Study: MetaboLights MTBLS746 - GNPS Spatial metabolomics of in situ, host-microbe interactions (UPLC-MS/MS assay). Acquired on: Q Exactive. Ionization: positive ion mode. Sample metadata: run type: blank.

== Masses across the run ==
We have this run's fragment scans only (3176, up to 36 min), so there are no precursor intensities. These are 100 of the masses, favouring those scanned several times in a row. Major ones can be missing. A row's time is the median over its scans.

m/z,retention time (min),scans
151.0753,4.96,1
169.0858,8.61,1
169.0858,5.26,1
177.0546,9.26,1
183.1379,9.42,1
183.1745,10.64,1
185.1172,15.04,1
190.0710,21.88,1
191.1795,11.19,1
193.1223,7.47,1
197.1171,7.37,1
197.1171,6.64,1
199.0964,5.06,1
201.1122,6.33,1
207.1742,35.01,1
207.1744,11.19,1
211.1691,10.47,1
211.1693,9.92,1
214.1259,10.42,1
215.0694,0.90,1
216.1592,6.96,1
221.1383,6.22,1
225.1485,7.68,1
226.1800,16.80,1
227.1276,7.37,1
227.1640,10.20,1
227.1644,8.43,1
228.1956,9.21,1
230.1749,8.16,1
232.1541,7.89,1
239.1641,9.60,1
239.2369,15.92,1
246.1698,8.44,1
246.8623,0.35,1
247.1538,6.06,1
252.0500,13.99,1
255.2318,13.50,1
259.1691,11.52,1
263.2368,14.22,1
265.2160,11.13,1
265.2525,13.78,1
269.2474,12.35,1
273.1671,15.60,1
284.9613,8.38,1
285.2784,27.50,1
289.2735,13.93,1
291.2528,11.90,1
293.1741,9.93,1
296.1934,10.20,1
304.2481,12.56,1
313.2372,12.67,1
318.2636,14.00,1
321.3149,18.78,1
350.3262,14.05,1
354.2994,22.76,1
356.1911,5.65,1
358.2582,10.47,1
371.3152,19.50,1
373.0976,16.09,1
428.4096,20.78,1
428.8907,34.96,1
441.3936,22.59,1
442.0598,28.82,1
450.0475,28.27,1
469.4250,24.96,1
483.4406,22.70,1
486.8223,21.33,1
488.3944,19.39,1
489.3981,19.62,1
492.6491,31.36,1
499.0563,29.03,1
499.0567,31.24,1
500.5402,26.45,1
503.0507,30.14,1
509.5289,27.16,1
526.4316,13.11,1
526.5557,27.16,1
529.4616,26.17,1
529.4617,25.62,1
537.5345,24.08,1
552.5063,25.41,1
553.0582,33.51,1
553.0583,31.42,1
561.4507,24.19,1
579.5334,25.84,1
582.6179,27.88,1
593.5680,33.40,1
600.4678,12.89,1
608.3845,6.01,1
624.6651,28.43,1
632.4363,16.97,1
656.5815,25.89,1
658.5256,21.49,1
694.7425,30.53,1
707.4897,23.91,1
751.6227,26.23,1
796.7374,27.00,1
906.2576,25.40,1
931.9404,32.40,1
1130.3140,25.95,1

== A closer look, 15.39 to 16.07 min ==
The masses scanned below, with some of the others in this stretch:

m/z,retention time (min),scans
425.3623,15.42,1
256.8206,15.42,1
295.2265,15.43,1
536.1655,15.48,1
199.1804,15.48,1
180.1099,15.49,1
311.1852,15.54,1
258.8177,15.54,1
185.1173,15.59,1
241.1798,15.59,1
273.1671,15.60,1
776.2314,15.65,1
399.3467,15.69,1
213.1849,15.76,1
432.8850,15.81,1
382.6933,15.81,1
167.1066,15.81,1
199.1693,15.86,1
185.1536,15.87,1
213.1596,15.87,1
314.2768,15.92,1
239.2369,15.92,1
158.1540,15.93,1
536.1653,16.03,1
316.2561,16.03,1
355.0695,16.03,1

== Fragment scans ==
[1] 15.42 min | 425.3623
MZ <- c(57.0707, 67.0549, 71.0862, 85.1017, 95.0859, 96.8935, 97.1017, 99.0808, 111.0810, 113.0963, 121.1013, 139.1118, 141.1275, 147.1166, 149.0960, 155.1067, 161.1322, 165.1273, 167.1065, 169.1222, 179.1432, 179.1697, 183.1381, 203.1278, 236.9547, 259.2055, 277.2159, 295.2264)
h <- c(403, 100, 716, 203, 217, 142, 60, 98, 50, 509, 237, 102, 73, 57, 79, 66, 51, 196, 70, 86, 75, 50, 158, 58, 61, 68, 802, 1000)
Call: C26H49O4+; most likely C26H48O4 as [M+H]+. No structure assigned.
Peak formulas, by exact mass: 295.2264 C18H31O3+; 203.1278 C10H19O4+; 183.1381 C11H19O2+; 179.1432 C12H19O+; 169.1222 C10H17O2+; 167.1065 C10H15O2+; 165.1273 C11H17O+; 161.1322 C12H17+; 155.1067 C9H15O2+; 149.0960 C10H13O+; 147.1166 C11H15+; 141.1275 C9H17O+; 139.1118 C9H15O+; 121.1013 C9H13+; 113.0963 C7H13O+; 111.0810 C7H11O+; 99.0808 C6H11O+; 97.1017 C7H13+; 95.0859 C7H11+; 85.1017 C6H13+; 71.0862 C5H11+; 67.0549 C5H7+; 57.0707 C4H9+

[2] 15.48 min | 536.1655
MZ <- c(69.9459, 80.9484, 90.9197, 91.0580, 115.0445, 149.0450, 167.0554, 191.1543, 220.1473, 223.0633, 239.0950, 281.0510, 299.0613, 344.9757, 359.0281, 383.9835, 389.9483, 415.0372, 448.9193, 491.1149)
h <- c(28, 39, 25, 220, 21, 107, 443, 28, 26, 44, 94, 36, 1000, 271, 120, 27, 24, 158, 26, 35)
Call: Likely siloxane background ion.

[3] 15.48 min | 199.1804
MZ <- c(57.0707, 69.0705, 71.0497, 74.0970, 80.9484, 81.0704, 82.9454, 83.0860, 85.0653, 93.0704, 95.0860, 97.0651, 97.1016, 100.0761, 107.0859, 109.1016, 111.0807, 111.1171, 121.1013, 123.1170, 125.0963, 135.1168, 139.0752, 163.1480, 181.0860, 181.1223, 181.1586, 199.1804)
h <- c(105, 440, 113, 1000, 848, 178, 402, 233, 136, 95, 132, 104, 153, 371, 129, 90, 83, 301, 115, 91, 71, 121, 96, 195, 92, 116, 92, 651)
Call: Tentative composition C11H23N2O+. This spectrum alone may not be enough to confirm it.
Peak formulas, by exact mass: 199.1804 precursor; 135.1168 C10H15+; 125.0963 C8H13O+; 123.1170 C9H15+; 121.1013 C9H13+; 111.1171 C8H15+; 111.0807 C7H11O+; 109.1016 C8H13+; 107.0859 C8H11+; 100.0761 C5H10NO+; 97.1016 C7H13+; 97.0651 C6H9O+; 95.0860 C7H11+; 93.0704 C7H9+; 85.0653 C5H9O+; 83.0860 C6H11+; 81.0704 C6H9+; 74.0970 C4H12N+; 71.0497 C4H7O+; 69.0705 C5H9+; 57.0707 C4H9+

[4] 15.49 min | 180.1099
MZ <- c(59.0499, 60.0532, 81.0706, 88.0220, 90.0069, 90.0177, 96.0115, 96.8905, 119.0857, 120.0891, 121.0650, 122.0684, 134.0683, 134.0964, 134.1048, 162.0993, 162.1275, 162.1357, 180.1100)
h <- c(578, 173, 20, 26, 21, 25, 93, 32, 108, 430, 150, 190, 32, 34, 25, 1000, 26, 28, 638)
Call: Precursor loses H2O to 162.0993, C2H4O2 to 120.0891. Fragments with one fitting formula: 59.0499 C3H7O+.

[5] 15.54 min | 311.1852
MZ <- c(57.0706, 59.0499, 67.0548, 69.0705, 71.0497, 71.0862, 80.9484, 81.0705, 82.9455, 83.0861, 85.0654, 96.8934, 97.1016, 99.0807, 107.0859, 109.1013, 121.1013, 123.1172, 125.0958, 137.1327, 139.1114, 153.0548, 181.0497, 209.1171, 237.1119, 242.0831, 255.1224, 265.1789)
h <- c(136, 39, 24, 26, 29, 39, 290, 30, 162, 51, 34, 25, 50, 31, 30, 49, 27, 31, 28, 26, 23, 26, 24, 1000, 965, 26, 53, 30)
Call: C17H27O5+; most likely C17H26O5 as [M+H]+. No structure assigned.
Peak formulas, by exact mass: 255.1224 C13H19O5+; 237.1119 C13H17O4+; 209.1171 C12H17O3+; 109.1013 C8H13+; 97.1016 C7H13+; 83.0861 C6H11+; 57.0706 C4H9+

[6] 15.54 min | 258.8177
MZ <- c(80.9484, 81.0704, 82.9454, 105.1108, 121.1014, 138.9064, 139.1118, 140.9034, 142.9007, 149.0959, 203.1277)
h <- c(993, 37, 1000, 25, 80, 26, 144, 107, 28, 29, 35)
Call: Likely inorganic or metal-containing ion.

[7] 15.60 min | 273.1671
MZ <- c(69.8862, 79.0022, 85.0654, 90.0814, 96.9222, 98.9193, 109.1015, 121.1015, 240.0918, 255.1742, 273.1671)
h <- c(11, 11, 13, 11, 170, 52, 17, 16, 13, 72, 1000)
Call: Fragments with one fitting formula: 121.1015 C9H13+, 109.1015 C8H13+.

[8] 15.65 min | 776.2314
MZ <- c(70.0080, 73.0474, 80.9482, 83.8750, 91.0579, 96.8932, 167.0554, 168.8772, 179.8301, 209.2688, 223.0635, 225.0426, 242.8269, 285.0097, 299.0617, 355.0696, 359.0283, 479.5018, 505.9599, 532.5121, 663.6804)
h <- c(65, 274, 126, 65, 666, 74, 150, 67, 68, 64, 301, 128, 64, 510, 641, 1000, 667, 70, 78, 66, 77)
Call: Likely siloxane background ion.

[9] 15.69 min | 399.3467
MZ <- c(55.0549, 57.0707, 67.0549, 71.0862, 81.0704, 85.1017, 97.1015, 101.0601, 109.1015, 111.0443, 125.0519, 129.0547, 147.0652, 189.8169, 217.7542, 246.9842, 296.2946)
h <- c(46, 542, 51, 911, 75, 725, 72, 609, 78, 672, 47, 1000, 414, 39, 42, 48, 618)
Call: C24H47O4+; most likely C24H46O4 as [M+H]+. No structure assigned.
Structure candidates for C24H46O4 [M+H]+, most likely first: bis(7-methyloctyl) hexanedioate, CC(C)CCCCCCOC(=O)CCCCC(=O)OCCCCCCC(C)C, p=16%; dinonyl hexanedioate, CCCCCCCCCOC(=O)CCCCC(=O)OCCCCCCCCC, p=3%; none of these, p=81%
Peak formulas, by exact mass: 147.0652 C6H11O4+; 129.0547 C6H9O3+; 111.0443 C6H7O2+; 109.1015 C8H13+; 101.0601 C5H9O2+; 97.1015 C7H13+; 85.1017 C6H13+; 81.0704 C6H9+; 71.0862 C5H11+; 67.0549 C5H7+; 57.0707 C4H9+; 55.0549 C4H7+

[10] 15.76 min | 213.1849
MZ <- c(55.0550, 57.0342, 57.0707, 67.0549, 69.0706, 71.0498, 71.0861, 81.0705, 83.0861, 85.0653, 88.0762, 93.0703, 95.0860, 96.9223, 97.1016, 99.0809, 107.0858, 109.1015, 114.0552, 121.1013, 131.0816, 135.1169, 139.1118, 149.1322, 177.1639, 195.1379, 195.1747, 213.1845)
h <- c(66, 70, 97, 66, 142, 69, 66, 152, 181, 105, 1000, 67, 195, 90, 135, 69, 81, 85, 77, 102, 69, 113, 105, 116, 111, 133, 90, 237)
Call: C13H25O2+; most likely C13H24O2 as [M+H]+. No structure assigned.
Peak formulas, by exact mass: 213.1845 precursor; 195.1747 C13H23O+; 177.1639 C13H21+; 149.1322 C11H17+; 139.1118 C9H15O+; 135.1169 C10H15+; 109.1015 C8H13+; 107.0858 C8H11+; 99.0809 C6H11O+; 97.1016 C7H13+; 95.0860 C7H11+; 93.0703 C7H9+; 85.0653 C5H9O+; 83.0861 C6H11+; 81.0705 C6H9+; 71.0861 C5H11+; 71.0498 C4H7O+; 69.0706 C5H9+; 67.0549 C5H7+; 57.0707 C4H9+; 57.0342 C3H5O+; 55.0550 C4H7+

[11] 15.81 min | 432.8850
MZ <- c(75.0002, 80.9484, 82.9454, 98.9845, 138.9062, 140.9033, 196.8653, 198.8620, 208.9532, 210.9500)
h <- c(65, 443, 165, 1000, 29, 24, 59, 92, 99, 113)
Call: Likely inorganic or metal-containing ion.

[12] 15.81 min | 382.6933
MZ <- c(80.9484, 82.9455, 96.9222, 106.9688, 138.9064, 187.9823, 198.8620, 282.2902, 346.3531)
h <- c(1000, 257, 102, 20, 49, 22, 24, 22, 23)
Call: Likely inorganic or metal-containing ion.

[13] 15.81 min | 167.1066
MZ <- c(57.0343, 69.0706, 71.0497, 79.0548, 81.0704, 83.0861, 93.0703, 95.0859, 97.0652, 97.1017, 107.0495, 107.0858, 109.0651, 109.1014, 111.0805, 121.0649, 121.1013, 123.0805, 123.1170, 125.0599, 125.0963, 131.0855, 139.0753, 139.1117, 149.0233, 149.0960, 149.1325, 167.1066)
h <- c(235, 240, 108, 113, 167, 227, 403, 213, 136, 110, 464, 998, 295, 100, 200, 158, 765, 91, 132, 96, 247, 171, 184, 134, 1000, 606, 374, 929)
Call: Composition C10H15O2+; not identified further. May be an in-source fragment.
Peak formulas, by exact mass: 167.1066 precursor; 149.0960 C10H13O+; 139.1117 C9H15O+; 139.0753 C8H11O2+; 131.0855 C10H11+; 125.0963 C8H13O+; 125.0599 C7H9O2+; 123.1170 C9H15+; 123.0805 C8H11O+; 121.1013 C9H13+; 121.0649 C8H9O+; 111.0805 C7H11O+; 109.1014 C8H13+; 109.0651 C7H9O+; 107.0858 C8H11+; 107.0495 C7H7O+; 97.1017 C7H13+; 97.0652 C6H9O+; 95.0859 C7H11+; 93.0703 C7H9+; 83.0861 C6H11+; 81.0704 C6H9+; 79.0548 C6H7+; 71.0497 C4H7O+; 69.0706 C5H9+; 57.0343 C3H5O+

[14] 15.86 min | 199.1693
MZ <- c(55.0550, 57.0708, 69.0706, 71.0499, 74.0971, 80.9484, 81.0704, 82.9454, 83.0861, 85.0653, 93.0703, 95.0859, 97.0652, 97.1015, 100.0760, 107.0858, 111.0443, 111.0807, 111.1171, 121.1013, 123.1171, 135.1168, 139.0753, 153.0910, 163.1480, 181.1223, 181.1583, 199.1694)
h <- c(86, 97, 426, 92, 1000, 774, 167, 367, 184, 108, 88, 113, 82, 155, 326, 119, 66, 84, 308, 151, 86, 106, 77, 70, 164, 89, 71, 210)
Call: C12H23O2+; most likely C12H22O2 as [M+H]+. No structure assigned.

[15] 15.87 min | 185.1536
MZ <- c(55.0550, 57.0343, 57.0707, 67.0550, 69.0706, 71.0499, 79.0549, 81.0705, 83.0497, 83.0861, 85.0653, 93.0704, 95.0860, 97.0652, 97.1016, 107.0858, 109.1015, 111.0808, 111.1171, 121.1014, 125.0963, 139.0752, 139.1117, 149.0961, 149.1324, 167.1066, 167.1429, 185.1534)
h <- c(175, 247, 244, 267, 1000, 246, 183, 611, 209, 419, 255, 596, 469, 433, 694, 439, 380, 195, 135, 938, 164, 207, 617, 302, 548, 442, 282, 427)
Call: [M+H]+ of C11H20O2; a weak lead is delta-Undecalactone, CCCCCCC1CCCC(=O)O1 or something close to it.
Structure candidates for C11H20O2 [M+H]+, most likely first: delta-Undecalactone, CCCCCCC1CCCC(=O)O1, p=16%; CCCCCCC1(C)CCC(=O)O1, p=4%; none of these, p=80%
Peak formulas, by exact mass: 185.1534 precursor; 167.1429 C11H19O+; 149.1324 C11H17+; 139.1117 C9H15O+; 125.0963 C8H13O+; 121.1014 C9H13+; 111.1171 C8H15+; 111.0808 C7H11O+; 109.1015 C8H13+; 107.0858 C8H11+; 97.1016 C7H13+; 97.0652 C6H9O+; 95.0860 C7H11+; 93.0704 C7H9+; 85.0653 C5H9O+; 83.0861 C6H11+; 83.0497 C5H7O+; 81.0705 C6H9+; 79.0549 C6H7+; 71.0499 C4H7O+; 69.0706 C5H9+; 67.0550 C5H7+; 57.0707 C4H9+; 57.0343 C3H5O+; 55.0550 C4H7+

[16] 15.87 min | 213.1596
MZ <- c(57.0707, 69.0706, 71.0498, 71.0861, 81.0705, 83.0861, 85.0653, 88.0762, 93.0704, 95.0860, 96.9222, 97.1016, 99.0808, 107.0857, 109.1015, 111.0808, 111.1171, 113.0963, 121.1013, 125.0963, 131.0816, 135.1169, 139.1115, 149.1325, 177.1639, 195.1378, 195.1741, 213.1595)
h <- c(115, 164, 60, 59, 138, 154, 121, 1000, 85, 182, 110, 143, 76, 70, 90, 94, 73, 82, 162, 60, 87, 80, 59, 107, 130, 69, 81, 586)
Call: C11H21N2O2+; most likely C11H20N2O2 as [M+H]+. No structure assigned.
Peak formulas, by exact mass: 213.1595 precursor; 139.1115 C9H15O+; 135.1169 C10H15+; 131.0816 C5H11N2O2+; 125.0963 C8H13O+; 121.1013 C9H13+; 113.0963 C7H13O+; 111.1171 C8H15+; 111.0808 C7H11O+; 109.1015 C8H13+; 107.0857 C8H11+; 99.0808 C6H11O+; 97.1016 C7H13+; 95.0860 C7H11+; 93.0704 C7H9+; 88.0762 C4H10NO+; 85.0653 C5H9O+; 83.0861 C6H11+; 81.0705 C6H9+; 71.0861 C5H11+; 71.0498 C4H7O+; 69.0706 C5H9+; 57.0707 C4H9+

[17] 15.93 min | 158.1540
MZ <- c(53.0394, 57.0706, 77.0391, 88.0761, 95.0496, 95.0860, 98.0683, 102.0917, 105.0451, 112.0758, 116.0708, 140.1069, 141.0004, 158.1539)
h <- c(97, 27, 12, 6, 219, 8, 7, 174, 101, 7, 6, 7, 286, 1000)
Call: C9H20NO+; most likely C9H19NO as [M+H]+. No structure assigned.

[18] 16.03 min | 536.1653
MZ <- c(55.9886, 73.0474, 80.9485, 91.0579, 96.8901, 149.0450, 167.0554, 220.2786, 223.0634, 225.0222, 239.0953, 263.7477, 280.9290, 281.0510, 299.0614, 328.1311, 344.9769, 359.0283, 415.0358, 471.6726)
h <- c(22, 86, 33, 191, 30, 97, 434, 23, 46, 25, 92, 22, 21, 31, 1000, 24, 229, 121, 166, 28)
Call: Likely siloxane background ion.

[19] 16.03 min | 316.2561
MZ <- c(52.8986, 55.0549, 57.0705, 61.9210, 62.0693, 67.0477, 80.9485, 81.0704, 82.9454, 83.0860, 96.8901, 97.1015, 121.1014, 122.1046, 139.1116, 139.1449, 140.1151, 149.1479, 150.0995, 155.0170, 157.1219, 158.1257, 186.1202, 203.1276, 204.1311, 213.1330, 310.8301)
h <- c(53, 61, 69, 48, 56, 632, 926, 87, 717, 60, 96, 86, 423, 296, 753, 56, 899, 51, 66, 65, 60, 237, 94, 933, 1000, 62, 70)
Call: Composition C18H35O4+; not identified further. The selected precursor is its M+1 isotope peak.

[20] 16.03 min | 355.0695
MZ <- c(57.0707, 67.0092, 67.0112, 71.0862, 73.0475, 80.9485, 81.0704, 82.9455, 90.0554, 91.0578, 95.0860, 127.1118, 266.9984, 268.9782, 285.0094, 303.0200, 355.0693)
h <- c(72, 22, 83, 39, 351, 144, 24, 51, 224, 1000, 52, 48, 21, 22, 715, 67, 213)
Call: Likely siloxane background ion.

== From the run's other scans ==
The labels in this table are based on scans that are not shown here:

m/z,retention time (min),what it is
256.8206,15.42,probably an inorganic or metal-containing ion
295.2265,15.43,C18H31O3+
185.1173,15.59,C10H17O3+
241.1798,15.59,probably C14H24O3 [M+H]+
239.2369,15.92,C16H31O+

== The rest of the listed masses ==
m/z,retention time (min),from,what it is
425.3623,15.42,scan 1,probably C26H48O4 [M+H]+
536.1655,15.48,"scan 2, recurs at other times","probably a siloxane background ion (perhaps background, or a peak's tail)"
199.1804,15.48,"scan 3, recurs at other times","tentatively C11H23N2O+ (perhaps background, or a peak's tail)"
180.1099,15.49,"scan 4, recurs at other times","not assigned (perhaps background, or a peak's tail)"
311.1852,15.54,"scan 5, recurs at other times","probably C17H26O5 [M+H]+ (perhaps background, or a peak's tail)"
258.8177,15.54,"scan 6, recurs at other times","probably an inorganic or metal-containing ion (perhaps background, or a peak's tail)"
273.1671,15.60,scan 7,not assigned
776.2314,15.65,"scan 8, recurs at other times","probably a siloxane background ion (perhaps background, or a peak's tail)"
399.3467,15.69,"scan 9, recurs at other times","probably C24H46O4 [M+H]+ (perhaps background, or a peak's tail)"
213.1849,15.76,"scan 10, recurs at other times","probably C13H24O2 [M+H]+ (perhaps background, or a peak's tail)"
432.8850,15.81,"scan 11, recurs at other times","probably an inorganic or metal-containing ion (perhaps background, or a peak's tail)"
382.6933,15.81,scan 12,probably an inorganic or metal-containing ion
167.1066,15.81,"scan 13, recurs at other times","C10H15O2+ (perhaps background, or a peak's tail)"
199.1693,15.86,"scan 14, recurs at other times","probably C12H22O2 [M+H]+ (perhaps background, or a peak's tail)"
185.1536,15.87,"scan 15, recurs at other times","tentatively delta-Undecalactone or an isomer, C11H20O2 [M+H]+ (perhaps background, or a peak's tail)"
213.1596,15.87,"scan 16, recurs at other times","probably C11H20N2O2 [M+H]+ (perhaps background, or a peak's tail)"
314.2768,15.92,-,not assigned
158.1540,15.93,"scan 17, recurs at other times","probably C9H19NO [M+H]+ (perhaps background, or a peak's tail)"
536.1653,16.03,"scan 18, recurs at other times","probably a siloxane background ion (perhaps background, or a peak's tail)"
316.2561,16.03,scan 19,perhaps an isotope peak of C18H35O4+
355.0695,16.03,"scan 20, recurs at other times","probably a siloxane background ion (perhaps background, or a peak's tail)"